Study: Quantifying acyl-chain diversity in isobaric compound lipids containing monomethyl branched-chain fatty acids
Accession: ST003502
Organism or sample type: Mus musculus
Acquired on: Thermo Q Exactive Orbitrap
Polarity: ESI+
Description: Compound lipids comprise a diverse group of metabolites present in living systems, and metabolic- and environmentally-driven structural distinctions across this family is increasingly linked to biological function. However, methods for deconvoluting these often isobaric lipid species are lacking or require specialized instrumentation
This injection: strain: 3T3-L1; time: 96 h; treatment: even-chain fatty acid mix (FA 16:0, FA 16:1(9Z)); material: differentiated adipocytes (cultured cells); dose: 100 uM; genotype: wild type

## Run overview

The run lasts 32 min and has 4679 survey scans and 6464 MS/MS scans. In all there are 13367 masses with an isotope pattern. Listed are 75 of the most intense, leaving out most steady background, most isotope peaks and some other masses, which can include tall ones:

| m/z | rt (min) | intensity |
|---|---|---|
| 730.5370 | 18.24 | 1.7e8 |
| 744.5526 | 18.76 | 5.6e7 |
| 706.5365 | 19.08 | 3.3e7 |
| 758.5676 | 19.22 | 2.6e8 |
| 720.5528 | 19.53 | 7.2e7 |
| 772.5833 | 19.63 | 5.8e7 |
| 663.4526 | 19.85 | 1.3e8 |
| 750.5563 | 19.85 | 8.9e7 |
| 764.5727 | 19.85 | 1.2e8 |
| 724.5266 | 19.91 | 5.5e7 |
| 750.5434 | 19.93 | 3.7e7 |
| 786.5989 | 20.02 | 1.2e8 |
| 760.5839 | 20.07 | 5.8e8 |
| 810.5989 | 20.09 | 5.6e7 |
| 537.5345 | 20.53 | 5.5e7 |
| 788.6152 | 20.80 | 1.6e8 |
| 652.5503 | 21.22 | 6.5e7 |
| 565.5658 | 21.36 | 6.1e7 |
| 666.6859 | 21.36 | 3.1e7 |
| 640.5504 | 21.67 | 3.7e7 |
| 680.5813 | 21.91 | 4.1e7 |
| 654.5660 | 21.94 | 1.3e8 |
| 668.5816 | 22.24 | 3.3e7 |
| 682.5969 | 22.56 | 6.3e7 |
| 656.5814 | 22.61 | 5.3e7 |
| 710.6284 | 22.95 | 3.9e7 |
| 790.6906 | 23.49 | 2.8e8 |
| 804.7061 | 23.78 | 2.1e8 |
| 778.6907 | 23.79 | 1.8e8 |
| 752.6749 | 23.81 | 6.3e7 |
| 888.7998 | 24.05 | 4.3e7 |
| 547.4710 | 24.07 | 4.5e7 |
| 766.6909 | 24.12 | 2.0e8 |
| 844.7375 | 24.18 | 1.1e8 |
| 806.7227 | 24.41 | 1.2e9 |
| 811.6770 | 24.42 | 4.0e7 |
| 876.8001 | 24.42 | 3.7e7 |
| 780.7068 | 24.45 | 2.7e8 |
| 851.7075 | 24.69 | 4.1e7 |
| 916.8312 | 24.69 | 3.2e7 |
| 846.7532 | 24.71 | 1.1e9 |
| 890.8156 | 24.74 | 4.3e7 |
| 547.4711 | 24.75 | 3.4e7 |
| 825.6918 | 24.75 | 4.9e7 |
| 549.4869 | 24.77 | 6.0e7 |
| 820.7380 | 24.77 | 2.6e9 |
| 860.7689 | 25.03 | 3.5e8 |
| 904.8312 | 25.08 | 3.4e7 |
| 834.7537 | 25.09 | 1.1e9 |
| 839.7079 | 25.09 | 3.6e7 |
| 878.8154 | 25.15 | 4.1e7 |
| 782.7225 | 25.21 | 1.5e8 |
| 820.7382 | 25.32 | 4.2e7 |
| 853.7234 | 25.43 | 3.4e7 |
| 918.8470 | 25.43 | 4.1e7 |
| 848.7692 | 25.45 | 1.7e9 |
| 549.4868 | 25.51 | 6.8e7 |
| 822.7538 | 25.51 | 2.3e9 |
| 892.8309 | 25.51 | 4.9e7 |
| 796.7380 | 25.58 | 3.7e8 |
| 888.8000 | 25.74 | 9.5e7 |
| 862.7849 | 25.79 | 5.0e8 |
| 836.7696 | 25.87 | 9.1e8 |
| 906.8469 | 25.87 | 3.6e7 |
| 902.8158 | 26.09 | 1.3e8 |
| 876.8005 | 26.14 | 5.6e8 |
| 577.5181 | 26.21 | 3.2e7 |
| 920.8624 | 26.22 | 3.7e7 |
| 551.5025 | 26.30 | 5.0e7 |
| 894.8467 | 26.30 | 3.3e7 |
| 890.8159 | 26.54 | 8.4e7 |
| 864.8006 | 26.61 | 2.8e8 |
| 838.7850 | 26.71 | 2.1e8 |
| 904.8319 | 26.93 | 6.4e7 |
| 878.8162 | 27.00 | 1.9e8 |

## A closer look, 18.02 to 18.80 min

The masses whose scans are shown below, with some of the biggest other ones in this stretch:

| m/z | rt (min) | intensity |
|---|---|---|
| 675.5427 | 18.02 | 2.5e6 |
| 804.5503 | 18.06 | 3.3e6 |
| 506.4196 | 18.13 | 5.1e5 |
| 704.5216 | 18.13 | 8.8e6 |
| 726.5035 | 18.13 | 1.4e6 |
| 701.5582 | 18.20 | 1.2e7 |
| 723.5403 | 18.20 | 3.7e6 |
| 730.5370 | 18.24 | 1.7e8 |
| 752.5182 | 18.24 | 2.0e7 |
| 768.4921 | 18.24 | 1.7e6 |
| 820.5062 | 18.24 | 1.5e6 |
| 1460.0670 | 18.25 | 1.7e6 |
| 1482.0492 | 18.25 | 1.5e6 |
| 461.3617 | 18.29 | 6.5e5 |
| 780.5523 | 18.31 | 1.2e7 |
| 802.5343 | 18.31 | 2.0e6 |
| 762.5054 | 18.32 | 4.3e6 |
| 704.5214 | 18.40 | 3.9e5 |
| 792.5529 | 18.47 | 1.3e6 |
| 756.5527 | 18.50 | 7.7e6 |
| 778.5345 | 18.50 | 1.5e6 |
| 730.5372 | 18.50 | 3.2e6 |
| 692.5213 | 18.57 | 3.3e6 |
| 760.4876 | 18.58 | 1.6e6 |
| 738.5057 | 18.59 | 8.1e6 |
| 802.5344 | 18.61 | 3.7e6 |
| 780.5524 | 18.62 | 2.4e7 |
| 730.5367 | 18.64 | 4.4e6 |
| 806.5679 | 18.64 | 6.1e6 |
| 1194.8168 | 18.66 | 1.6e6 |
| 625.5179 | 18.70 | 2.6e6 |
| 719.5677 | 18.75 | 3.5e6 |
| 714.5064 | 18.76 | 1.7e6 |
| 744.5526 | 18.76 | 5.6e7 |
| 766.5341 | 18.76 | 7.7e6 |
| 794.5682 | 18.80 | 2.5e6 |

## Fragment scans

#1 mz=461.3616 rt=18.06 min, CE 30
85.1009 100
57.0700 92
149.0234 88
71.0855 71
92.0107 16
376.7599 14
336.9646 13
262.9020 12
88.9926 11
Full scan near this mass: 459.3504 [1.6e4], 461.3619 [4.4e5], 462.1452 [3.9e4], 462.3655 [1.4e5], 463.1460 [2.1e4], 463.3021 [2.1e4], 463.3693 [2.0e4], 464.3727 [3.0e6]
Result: [M+H]+ of C29H48O4; a weak lead is CC(C)CCCCCCCCOC(=O)c1ccccc1C(=O)OCCCCCCCC(C)C or something close to it. Class: Benzene and substituted derivatives.
Structure candidates for C29H48O4 [M+H]+, most likely first: CC(C)CCCCCCCCOC(=O)c1ccccc1C(=O)OCCCCCCCC(C)C (0.16); 1-O-decyl 2-O-undecyl benzene-1,2-dicarboxylate, CCCCCCCCCCCOC(=O)c1ccccc1C(=O)OCCCCCCCCCC (0.08); CC(C)CCCCCCCCCCOC(=O)c1ccccc1C(=O)OCCCCCC(C)C (0.05); 1-O-decyl 2-O-(9-methyldecyl) benzene-1,2-dicarboxylate, CCCCCCCCCCOC(=O)c1ccccc1C(=O)OCCCCCCCCC(C)C (0.04); 2-O-(8-methylnonyl) 1-O-undecyl benzene-1,2-dicarboxylate, CCCCCCCCCCCOC(=O)c1ccccc1C(=O)OCCCCCCCC(C)C (0.03); none of these (0.64)
Peak formulas, by exact mass: 57.0700 C4H9+; 71.0855 C5H11+; 85.1009 C6H13+; 149.0234 C8H5O3+

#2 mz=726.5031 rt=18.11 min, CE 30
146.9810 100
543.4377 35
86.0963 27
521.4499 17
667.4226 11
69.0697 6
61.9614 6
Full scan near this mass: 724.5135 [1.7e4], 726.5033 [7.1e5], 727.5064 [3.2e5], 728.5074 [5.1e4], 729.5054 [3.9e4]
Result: C38H74NNaO8P+; most likely C38H74NO8P as [M+Na]+. No structure assigned. Class: Glycerophospholipids.
Peak formulas, by exact mass: 69.0697 C5H9+; 86.0963 C5H12N+; 146.9810 C2H5NaO4P+

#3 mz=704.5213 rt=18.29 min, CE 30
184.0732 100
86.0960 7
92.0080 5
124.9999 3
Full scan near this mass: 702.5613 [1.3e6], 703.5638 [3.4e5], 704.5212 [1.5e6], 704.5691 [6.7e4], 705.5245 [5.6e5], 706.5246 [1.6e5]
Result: Appears at about the same time as scan 2, and the two masses fit one molecule, C38H74NO8P, as [M+Na]+ there and [M+H]+ here. Fragments are those of a phosphatidylcholine. Mass fits PC 30:1, C38H74NO8P, as [M+H]+.
Peak formulas, by exact mass: 86.0960 C5H12N+; 184.0732 C5H15NO4P+

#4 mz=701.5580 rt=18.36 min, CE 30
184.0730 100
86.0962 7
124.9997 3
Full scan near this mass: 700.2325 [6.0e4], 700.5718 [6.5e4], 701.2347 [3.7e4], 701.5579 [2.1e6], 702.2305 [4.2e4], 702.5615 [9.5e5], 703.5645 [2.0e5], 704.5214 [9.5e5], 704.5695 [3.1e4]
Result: [M+H]+ of SM 34:2;O2, C39H77N2O6P.
Peak formulas, by exact mass: 86.0962 C5H12N+; 184.0730 C5H15NO4P+

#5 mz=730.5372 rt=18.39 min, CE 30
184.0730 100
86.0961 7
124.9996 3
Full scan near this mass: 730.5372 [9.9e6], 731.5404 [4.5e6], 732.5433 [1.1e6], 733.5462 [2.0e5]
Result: Ion formula C40H77NO8P+; adduct and structure open. Class: Glycerophospholipids.
Peak formulas, by exact mass: 86.0961 C5H12N+; 184.0730 C5H15NO4P+

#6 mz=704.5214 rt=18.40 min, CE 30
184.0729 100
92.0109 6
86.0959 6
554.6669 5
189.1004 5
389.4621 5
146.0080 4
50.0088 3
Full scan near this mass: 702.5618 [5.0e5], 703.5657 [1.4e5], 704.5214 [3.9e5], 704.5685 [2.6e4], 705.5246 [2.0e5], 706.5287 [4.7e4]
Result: PC 30:1, C38H74NO8P, [M+H]+; phosphatidylcholine by its class-specific fragments.
Peak formulas, by exact mass: 86.0959 C5H12N+; 146.0080 C4H4NO5+; 184.0729 C5H15NO4P+

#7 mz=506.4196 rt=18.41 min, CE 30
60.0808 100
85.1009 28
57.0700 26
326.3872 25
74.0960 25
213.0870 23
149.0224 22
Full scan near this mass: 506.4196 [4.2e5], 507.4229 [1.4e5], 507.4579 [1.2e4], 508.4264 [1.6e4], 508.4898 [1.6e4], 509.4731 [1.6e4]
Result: Best ion formula, uncertain: C31H56NO4+.
Peak formulas, by exact mass: 57.0700 C4H9+; 85.1009 C6H13+; 149.0224 C8H5O3+

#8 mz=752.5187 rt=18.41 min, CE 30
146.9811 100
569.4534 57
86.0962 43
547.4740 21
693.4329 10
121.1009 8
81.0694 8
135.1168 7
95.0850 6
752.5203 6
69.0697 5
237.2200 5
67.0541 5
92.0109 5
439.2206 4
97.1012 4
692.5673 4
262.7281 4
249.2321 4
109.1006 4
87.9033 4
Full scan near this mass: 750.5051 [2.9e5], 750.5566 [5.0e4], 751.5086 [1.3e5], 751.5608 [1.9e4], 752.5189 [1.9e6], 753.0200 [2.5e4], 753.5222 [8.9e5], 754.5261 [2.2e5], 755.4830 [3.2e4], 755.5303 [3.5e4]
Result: Appears at about the same time as scan 5, and the two masses fit one molecule, C40H76NO8P, as [M+H]+ there and [M+Na]+ here. So this ion is probably C40H76NNaO8P+.
Peak formulas, by exact mass: 67.0541 C5H7+; 69.0697 C5H9+; 81.0694 C6H9+; 86.0962 C5H12N+; 92.0109 C3H3NNaO+; 95.0850 C7H11+; 97.1012 C7H13+; 121.1009 C9H13+; 135.1168 C10H15+; 146.9811 C2H5NaO4P+; 237.2200 C16H29O+; 439.2206 C21H37NaO6P+; 547.4740 C38H61NO+•; 752.5203 precursor

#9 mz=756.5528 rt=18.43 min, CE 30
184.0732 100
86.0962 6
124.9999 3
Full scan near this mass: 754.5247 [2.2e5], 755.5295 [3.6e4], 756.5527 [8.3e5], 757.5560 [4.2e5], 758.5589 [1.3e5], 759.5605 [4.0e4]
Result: phosphatidylcholine; PC 34:3; C42H78NO8P; [M+H]+.
Peak formulas, by exact mass: 86.0962 C5H12N+; 184.0732 C5H15NO4P+

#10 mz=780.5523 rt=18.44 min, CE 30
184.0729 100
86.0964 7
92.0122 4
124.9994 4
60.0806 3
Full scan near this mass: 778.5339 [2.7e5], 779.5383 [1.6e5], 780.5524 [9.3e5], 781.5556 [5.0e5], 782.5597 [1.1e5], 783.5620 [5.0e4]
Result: Lipid: PC 36:5 (C44H78NO8P, [M+H]+).
Peak formulas, by exact mass: 86.0964 C5H12N+; 184.0729 C5H15NO4P+

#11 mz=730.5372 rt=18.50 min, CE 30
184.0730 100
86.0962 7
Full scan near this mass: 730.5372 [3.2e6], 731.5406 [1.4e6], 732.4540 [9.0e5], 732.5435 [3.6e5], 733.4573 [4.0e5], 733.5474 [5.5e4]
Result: Lipid: PC 32:2 (C40H76NO8P, [M+H]+).
Peak formulas, by exact mass: 86.0962 C5H12N+; 184.0730 C5H15NO4P+

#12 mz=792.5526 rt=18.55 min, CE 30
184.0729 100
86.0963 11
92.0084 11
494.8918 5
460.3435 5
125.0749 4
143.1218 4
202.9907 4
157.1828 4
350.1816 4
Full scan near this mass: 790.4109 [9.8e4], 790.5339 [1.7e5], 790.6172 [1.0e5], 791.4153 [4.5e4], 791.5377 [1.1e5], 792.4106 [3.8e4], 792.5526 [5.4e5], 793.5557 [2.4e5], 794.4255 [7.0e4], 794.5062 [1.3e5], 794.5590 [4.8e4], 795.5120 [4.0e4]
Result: Ion formula C45H79NO8P+; adduct and structure open. Class: Glycerophospholipids.
Peak formulas, by exact mass: 86.0963 C5H12N+; 184.0729 C5H15NO4P+

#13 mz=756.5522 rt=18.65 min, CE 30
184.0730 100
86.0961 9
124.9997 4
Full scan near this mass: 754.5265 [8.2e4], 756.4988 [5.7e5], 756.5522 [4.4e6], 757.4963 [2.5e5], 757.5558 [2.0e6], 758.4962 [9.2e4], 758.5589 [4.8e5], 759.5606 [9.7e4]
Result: phosphatidylcholine; PC 34:3; C42H78NO8P; [M+H]+. Sum composition; the individual chains are not resolved.
Peak formulas, by exact mass: 86.0961 C5H12N+; 184.0730 C5H15NO4P+

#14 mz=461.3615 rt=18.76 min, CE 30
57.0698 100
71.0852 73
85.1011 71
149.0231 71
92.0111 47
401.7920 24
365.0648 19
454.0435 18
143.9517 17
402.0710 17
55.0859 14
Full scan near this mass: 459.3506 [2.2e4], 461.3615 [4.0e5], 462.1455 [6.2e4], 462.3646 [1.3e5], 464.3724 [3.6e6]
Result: [M+H]+ of C29H48O4; a weak lead is CC(C)CCCCCCCCOC(=O)c1ccccc1C(=O)OCCCCCCCC(C)C or something close to it. Class: Benzene and substituted derivatives.
Structure candidates for C29H48O4 [M+H]+, most likely first: CC(C)CCCCCCCCOC(=O)c1ccccc1C(=O)OCCCCCCCC(C)C (0.15); 1-O-decyl 2-O-undecyl benzene-1,2-dicarboxylate, CCCCCCCCCCCOC(=O)c1ccccc1C(=O)OCCCCCCCCCC (0.08); CC(C)CCCCCCCCCCOC(=O)c1ccccc1C(=O)OCCCCCC(C)C (0.05); 1-O-decyl 2-O-(9-methyldecyl) benzene-1,2-dicarboxylate, CCCCCCCCCCOC(=O)c1ccccc1C(=O)OCCCCCCCCC(C)C (0.04); 2-O-(8-methylnonyl) 1-O-undecyl benzene-1,2-dicarboxylate, CCCCCCCCCCCOC(=O)c1ccccc1C(=O)OCCCCCCCC(C)C (0.03); none of these (0.65)
Peak formulas, by exact mass: 57.0698 C4H9+; 71.0852 C5H11+; 85.1011 C6H13+; 149.0231 C8H5O3+

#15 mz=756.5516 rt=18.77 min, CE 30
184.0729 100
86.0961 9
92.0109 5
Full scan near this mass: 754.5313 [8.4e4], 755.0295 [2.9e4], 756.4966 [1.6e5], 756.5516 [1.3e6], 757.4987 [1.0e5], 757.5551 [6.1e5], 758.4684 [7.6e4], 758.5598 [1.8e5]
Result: [M+H]+ of PC 34:3, C42H78NO8P (rule-based lipid annotation).
Peak formulas, by exact mass: 86.0961 C5H12N+; 184.0729 C5H15NO4P+

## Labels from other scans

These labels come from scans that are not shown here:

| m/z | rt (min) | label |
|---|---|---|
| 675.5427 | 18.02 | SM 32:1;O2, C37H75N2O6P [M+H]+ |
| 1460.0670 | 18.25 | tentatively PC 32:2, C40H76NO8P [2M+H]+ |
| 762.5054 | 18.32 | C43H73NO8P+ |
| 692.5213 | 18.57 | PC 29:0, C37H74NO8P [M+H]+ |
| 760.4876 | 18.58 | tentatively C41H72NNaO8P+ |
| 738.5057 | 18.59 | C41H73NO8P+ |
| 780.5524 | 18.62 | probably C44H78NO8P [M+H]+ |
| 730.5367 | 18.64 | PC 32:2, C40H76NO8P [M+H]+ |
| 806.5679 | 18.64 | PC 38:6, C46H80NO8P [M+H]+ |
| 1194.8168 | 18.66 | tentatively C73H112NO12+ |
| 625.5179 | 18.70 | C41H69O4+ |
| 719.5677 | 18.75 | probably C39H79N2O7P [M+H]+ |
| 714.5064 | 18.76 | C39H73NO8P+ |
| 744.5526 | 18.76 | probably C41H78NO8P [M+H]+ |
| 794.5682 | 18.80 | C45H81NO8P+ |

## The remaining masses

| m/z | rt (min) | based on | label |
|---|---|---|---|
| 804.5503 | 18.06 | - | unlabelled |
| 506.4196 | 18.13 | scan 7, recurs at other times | tentatively C31H56NO4+ (perhaps background, or a peak's tail) |
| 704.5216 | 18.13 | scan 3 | PC 30:1, C38H74NO8P [M+H]+ |
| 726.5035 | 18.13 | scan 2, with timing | probably [M+Na]+ of the molecule that gives 704.5216 (PC 30:1) |
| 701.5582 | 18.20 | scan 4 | SM 34:2;O2, C39H77N2O6P [M+H]+ |
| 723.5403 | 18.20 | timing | probably [M+Na]+ of the molecule that gives 701.5582 (SM 34:2;O2) |
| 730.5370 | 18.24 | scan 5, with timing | probably [M+H]+ of the molecule that gives 1460.0670 (tentatively PC 32:2) |
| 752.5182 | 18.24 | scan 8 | C40H76NNaO8P+, which with 768.4921 fits [M+Na]+ of C40H76NO8P |
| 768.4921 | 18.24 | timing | probably [M+K]+ of the molecule that gives 752.5182 (C40H76NO8P) |
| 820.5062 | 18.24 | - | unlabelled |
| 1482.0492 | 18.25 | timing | probably [2M+Na]+ of the molecule that gives 1460.0670 (tentatively PC 32:2) |
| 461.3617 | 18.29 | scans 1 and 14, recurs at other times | tentatively CC(C)CCCCCCCCOC(=O)c1ccccc1C(=O)OCCCCCCCC(C)C or an isomer, C29H48O4 [M+H]+, usually a lab contaminant (perhaps background, or a peak's tail) |
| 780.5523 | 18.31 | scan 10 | PC 36:5, C44H78NO8P [M+H]+ |
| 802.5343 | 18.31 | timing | probably [M+Na]+ of the molecule that gives 780.5523 (PC 36:5) |
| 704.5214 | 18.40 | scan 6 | PC 30:1, C38H74NO8P [M+H]+ |
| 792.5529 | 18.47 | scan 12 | C45H79NO8P+ |
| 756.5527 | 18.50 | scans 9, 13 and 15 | PC 34:3, C42H78NO8P [M+H]+ |
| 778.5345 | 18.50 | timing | probably [M+Na]+ of the molecule that gives 756.5527 (PC 34:3) |
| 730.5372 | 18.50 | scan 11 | PC 32:2, C40H76NO8P [M+H]+ |
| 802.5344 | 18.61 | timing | probably [M+Na]+ of the molecule that gives 780.5524 (C44H78NO8P) |
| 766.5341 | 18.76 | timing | probably [M+Na]+ of the molecule that gives 744.5526 (C41H78NO8P) |

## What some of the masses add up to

- At 18.13 min, 2 masses probably come from one molecule, PC 30:1 (C38H74NO8P): 704.5216 [M+H]+ and 726.5035 [M+Na]+.
- At 18.20 min, 2 masses probably come from one molecule, SM 34:2;O2 (C39H77N2O6P): 701.5582 [M+H]+ and 723.5403 [M+Na]+.
- At 18.24 min, 2 masses probably come from one molecule, C40H76NO8P: 752.5182 [M+Na]+ and 768.4921 [M+K]+.
- At 18.25 min, 3 masses probably come from one molecule, tentatively PC 32:2 (C40H76NO8P): 1460.0670 [2M+H]+, 730.5370 [M+H]+ and 1482.0492 [2M+Na]+.
- At 18.31 min, 2 masses probably come from one molecule, PC 36:5 (C44H78NO8P): 780.5523 [M+H]+ and 802.5343 [M+Na]+.
- At 18.50 min, 2 masses probably come from one molecule, PC 34:3 (C42H78NO8P): 756.5527 [M+H]+ and 778.5345 [M+Na]+.
- At 18.62 min, 2 masses probably come from one molecule, C44H78NO8P: 780.5524 [M+H]+ and 802.5344 [M+Na]+.
- At 18.76 min, 2 masses probably come from one molecule, C41H78NO8P: 744.5526 [M+H]+ and 766.5341 [M+Na]+.